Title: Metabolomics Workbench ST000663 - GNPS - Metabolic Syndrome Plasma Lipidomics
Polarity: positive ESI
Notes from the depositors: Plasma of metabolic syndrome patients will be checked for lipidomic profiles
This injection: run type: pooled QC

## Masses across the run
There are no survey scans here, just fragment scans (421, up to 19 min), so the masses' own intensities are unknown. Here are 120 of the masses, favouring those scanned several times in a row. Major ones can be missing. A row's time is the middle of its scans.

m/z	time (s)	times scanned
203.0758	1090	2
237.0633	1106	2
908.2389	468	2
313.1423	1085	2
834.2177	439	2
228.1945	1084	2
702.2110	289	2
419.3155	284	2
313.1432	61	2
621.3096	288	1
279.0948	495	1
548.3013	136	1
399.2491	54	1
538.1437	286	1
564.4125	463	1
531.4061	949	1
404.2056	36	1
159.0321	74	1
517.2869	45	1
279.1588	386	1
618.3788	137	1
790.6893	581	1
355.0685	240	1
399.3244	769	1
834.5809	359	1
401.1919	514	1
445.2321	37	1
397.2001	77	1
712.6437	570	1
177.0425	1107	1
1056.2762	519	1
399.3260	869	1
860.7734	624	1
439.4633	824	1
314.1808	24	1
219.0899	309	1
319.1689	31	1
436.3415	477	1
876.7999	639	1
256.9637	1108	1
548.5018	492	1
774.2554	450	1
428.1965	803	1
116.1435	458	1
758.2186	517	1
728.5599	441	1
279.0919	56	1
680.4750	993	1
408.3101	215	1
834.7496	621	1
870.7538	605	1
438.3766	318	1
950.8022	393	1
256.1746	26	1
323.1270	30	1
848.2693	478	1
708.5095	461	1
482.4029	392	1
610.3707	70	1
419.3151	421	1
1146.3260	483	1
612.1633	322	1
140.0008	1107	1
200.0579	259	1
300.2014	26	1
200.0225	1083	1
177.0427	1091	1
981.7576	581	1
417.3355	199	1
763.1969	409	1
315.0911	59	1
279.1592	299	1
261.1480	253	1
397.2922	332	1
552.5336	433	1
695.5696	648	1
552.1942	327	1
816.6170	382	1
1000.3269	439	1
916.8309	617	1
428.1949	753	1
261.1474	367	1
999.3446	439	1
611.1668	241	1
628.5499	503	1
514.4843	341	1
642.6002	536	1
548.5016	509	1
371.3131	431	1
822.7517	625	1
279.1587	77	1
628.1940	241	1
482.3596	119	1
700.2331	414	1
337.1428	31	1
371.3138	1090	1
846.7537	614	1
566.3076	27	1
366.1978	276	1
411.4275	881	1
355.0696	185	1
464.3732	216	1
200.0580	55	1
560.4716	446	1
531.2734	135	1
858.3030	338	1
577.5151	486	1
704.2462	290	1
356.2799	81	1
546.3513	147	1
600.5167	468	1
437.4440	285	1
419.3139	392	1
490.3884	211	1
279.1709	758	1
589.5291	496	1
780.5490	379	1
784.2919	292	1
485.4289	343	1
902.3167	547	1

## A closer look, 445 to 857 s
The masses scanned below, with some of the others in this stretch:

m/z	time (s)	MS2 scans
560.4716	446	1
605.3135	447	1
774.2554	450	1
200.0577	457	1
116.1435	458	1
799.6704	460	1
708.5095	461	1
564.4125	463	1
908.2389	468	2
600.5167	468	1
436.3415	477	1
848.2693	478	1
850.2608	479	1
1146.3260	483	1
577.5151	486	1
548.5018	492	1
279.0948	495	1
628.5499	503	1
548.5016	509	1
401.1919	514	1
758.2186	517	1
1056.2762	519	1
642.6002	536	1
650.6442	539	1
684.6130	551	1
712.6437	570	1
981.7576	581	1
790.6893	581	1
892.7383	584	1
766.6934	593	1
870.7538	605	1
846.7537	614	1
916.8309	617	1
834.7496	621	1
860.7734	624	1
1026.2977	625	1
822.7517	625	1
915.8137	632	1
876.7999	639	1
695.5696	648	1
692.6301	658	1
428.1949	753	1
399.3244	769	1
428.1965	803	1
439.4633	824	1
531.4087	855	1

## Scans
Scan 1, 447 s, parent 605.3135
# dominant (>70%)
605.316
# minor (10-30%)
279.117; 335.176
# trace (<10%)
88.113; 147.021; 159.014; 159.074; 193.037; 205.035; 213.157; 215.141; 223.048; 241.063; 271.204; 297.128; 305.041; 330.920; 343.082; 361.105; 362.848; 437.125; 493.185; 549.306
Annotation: Low-mass fragments fit 88.113 C5H14N+. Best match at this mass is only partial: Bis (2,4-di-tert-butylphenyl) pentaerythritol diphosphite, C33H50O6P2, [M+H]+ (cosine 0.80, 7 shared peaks).

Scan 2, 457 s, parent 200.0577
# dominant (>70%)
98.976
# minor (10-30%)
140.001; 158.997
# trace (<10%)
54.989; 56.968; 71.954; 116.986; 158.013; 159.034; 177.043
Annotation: Likely calcium adduct ion: CaC7H14NO3+. Confidence 0.58.

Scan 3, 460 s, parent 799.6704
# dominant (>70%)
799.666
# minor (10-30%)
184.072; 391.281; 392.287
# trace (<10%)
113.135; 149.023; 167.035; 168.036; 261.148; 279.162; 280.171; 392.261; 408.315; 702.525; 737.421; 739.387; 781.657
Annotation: Lipid: SM 41:2;O2 (C46H91N2O6P, [M+H]+). Sum composition; the individual chains are not resolved.
Fragment ions: m/z 149.023 C8H5O3+ | m/z 261.148 C16H21O3+ | m/z 781.657 C46H90N2O5P+ (loss of H2O) | m/z 799.666 C46H92N2O6P+ precursor

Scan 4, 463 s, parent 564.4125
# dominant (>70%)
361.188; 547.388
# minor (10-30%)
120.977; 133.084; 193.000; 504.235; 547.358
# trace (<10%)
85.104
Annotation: Neutral losses: NH3 to 547.388.

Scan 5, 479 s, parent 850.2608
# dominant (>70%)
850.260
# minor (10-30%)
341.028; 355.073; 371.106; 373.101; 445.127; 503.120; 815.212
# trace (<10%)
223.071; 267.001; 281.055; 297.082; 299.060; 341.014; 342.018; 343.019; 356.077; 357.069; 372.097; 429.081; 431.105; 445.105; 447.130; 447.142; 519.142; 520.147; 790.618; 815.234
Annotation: Ion formula probably C35H48NO23+. Confidence 0.62.
Fragment ions: m/z 297.082 C10H17O10+ | m/z 299.060 C9H15O11+ | m/z 341.014 C13H9O11+ | m/z 341.028 C17H9O8+ | m/z 371.106 C27H15O2+ | m/z 429.081 C21H17O10+ | m/z 431.105 C14H23O15+ | m/z 445.127 C26H21O7+ | m/z 447.130 C22H23O10+ | m/z 447.142 C26H23O7+ | m/z 503.120 C24H23O12+ | m/z 519.142 C14H31O20+ | m/z 520.147 C24H26NO12+ | m/z 850.260 C35H48NO23+ precursor

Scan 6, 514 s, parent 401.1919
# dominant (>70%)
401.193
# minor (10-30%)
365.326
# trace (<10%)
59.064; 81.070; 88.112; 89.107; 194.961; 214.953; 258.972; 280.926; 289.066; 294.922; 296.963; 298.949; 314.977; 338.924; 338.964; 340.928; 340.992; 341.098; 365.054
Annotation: Low-mass fragments fit 89.107 C4H13N2+, 88.112 C5H14N+, 81.070 C6H9+.

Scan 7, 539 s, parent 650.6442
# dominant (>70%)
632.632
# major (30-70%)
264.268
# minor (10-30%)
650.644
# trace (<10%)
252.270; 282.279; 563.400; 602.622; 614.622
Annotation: ceramide; Cer 18:1;O2/24:0; C42H83NO3; [M+H]+.
Fragment ions: m/z 264.268 C18H34N+ | m/z 282.279 C18H36NO+ | m/z 614.622 C42H80NO+ (loss of 2 H2O) | m/z 632.632 C42H82NO2+ (loss of H2O) | m/z 650.644 C42H84NO3+ precursor

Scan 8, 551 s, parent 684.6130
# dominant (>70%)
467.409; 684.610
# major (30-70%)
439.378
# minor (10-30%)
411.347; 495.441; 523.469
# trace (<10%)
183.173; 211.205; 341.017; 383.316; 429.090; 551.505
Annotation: triacylglycerol; TG 38:0; C41H78O6; [M+NH4]+. Only the total of carbons and double bonds is known.
Fragment ions: m/z 383.316 C23H43O4+ | m/z 411.347 C25H47O4+ | m/z 439.378 C27H51O4+ | m/z 467.409 C29H55O4+ | m/z 495.441 C31H59O4+ (loss of C10H23NO2) | m/z 551.505 C35H67O4+ (loss of C6H15NO2) | m/z 684.610 C41H82NO6+ precursor

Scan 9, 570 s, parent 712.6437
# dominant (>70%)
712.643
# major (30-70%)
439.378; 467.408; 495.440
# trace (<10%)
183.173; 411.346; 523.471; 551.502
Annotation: Lipid: TG 40:0 (C43H82O6, [M+NH4]+).
Fragment ions: m/z 439.378 C27H51O4+ | m/z 467.408 C29H55O4+ | m/z 495.440 C31H59O4+ | m/z 523.471 C33H63O4+ (loss of C10H23NO2) | m/z 712.643 C43H86NO6+ precursor

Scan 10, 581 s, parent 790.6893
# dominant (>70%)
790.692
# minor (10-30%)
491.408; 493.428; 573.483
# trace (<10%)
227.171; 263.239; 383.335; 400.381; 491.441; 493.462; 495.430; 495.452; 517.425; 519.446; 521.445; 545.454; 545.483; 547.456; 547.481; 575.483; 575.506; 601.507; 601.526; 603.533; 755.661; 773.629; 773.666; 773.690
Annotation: Ion formula C49H92NO6+; adduct and structure open. Confidence 1.00. Class: Glycerolipids.
Fragment ions: m/z 491.408 C31H55O4+ | m/z 493.428 C31H57O4+ | m/z 493.462 C32H61O3+ | m/z 517.425 C33H57O4+ | m/z 545.454 C35H61O4+ | m/z 575.506 C37H67O4+ | m/z 601.507 C38H67NO4+• | m/z 603.533 C39H71O4+ (loss of C10H21NO2) | m/z 773.666 C49H89O6+ (loss of NH3) | m/z 790.692 C49H92NO6+ precursor

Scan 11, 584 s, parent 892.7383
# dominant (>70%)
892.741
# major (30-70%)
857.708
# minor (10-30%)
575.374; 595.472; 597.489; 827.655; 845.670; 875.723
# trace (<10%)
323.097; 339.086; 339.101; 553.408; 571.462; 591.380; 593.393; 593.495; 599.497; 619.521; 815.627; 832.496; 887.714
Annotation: triacylglycerol; TG 54:8; C57H94O6; [M+NH4]+.
Fragment ions: m/z 595.472 C39H63O4+ | m/z 597.489 C39H65O4+ | m/z 892.741 C57H98NO6+ precursor

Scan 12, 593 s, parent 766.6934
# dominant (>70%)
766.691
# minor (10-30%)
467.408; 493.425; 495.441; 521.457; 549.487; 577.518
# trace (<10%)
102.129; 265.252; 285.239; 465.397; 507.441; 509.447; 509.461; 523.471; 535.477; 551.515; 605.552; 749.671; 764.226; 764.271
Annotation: Level 3: TG 44:1 | C47H88O6 | [M+NH4]+.
Fragment ions: m/z 467.408 C29H55O4+ | m/z 493.425 C31H57O4+ | m/z 495.441 C31H59O4+ | m/z 507.441 C32H59O4+ | m/z 521.457 C33H61O4+ | m/z 523.471 C33H63O4+ | m/z 549.487 C35H65O4+ | m/z 577.518 C37H69O4+ (loss of C10H23NO2) | m/z 605.552 C39H73O4+ (loss of C8H19NO2) | m/z 766.691 C47H92NO6+ precursor

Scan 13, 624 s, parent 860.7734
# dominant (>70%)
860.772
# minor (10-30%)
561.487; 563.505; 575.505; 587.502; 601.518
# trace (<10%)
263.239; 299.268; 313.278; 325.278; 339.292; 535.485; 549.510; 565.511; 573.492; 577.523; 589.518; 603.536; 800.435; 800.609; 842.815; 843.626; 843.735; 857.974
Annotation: Ion formula C54H102NO6+; adduct and structure open. Confidence 1.00. Class: Glycerolipids.
Fragment ions: m/z 263.239 C18H31O+ | m/z 339.292 C21H39O3+ | m/z 561.487 C36H65O4+ | m/z 563.505 C36H67O4+ | m/z 575.505 C37H67O4+ | m/z 587.502 C38H67O4+ | m/z 589.518 C38H69O4+ | m/z 601.518 C39H69O4+ | m/z 603.536 C39H71O4+ | m/z 860.772 C54H102NO6+ precursor

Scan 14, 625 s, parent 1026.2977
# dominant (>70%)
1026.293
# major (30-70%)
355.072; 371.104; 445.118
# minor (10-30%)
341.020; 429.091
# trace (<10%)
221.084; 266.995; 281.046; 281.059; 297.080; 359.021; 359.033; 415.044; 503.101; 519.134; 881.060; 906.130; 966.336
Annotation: Likely siloxane background ion. Confidence 0.95.

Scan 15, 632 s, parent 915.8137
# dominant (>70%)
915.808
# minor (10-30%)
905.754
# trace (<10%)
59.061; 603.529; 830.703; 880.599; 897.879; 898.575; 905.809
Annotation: Ion formula probably C58H108NO6+. What was isolated is the M+1 isotope of that ion.

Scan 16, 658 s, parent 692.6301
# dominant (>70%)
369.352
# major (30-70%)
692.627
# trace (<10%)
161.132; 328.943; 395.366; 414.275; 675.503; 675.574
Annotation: [M+NH4]+ of CE 20:3, C47H78O2 (rule-based lipid annotation).
Fragment ions: m/z 369.352 C27H45+ | m/z 395.366 C29H47+ | m/z 692.627 C47H82NO2+ precursor

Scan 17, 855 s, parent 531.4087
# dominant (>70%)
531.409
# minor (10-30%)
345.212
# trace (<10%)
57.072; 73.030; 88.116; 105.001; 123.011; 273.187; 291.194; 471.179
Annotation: [M+H]+ of C30H58O5S; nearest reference CCCCCCCCCCCCOC(=O)CCSCCC(=O)OCCCCCCC(O)CCCCC, or a close isomer. Branching and double-bond position are not determined by this spectrum. (Carboxylic acids and derivatives).
Fragment ions: m/z 105.001 C3H5O2S+ | m/z 123.011 C3H7O3S+ | m/z 273.187 C18H25O2+ | m/z 345.212 C18H33O4S+ (loss of C12H26O) | m/z 531.409 C30H59O5S+ precursor

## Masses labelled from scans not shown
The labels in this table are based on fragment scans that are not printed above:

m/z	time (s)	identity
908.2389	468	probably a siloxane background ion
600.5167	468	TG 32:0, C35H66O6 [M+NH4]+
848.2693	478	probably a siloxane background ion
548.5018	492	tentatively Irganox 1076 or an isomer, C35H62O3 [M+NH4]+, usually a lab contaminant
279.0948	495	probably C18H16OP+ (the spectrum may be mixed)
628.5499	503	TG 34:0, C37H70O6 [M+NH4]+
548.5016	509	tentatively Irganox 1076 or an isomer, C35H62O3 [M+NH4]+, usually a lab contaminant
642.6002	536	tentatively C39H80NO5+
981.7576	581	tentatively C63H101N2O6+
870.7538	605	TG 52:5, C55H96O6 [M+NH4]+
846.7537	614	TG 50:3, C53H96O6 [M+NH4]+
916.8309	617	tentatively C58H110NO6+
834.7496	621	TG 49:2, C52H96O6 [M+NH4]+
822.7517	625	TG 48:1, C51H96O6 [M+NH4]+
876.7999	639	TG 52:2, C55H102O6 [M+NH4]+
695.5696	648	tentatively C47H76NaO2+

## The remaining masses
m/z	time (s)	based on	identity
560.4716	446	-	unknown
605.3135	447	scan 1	unknown
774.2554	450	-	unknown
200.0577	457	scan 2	probably a calcium adduct ion
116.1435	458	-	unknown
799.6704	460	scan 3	SM 41:2;O2, C46H91N2O6P [M+H]+
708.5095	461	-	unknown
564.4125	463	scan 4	unknown
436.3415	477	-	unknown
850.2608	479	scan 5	tentatively C35H48NO23+
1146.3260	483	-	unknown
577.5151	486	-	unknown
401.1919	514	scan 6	unknown
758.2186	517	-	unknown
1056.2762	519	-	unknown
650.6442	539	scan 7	Cer 18:1;O2/24:0, C42H83NO3 [M+H]+
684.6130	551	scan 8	TG 38:0, C41H78O6 [M+NH4]+
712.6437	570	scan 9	TG 40:0, C43H82O6 [M+NH4]+
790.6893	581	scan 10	C49H92NO6+
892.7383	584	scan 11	TG 54:8, C57H94O6 [M+NH4]+
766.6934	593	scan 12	TG 44:1, C47H88O6 [M+NH4]+
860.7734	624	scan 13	C54H102NO6+
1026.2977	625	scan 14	probably a siloxane background ion
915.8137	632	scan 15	perhaps an isotope peak of C58H108NO6+
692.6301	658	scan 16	CE 20:3, C47H78O2 [M+NH4]+
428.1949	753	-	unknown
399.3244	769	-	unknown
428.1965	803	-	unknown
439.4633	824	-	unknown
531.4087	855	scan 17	tentatively CCCCCCCCCCCCOC(=O)CCSCCC(=O)OCCCCCCC(O)CCCCC or an isomer, C30H58O5S [M+H]+, usually a lab contaminant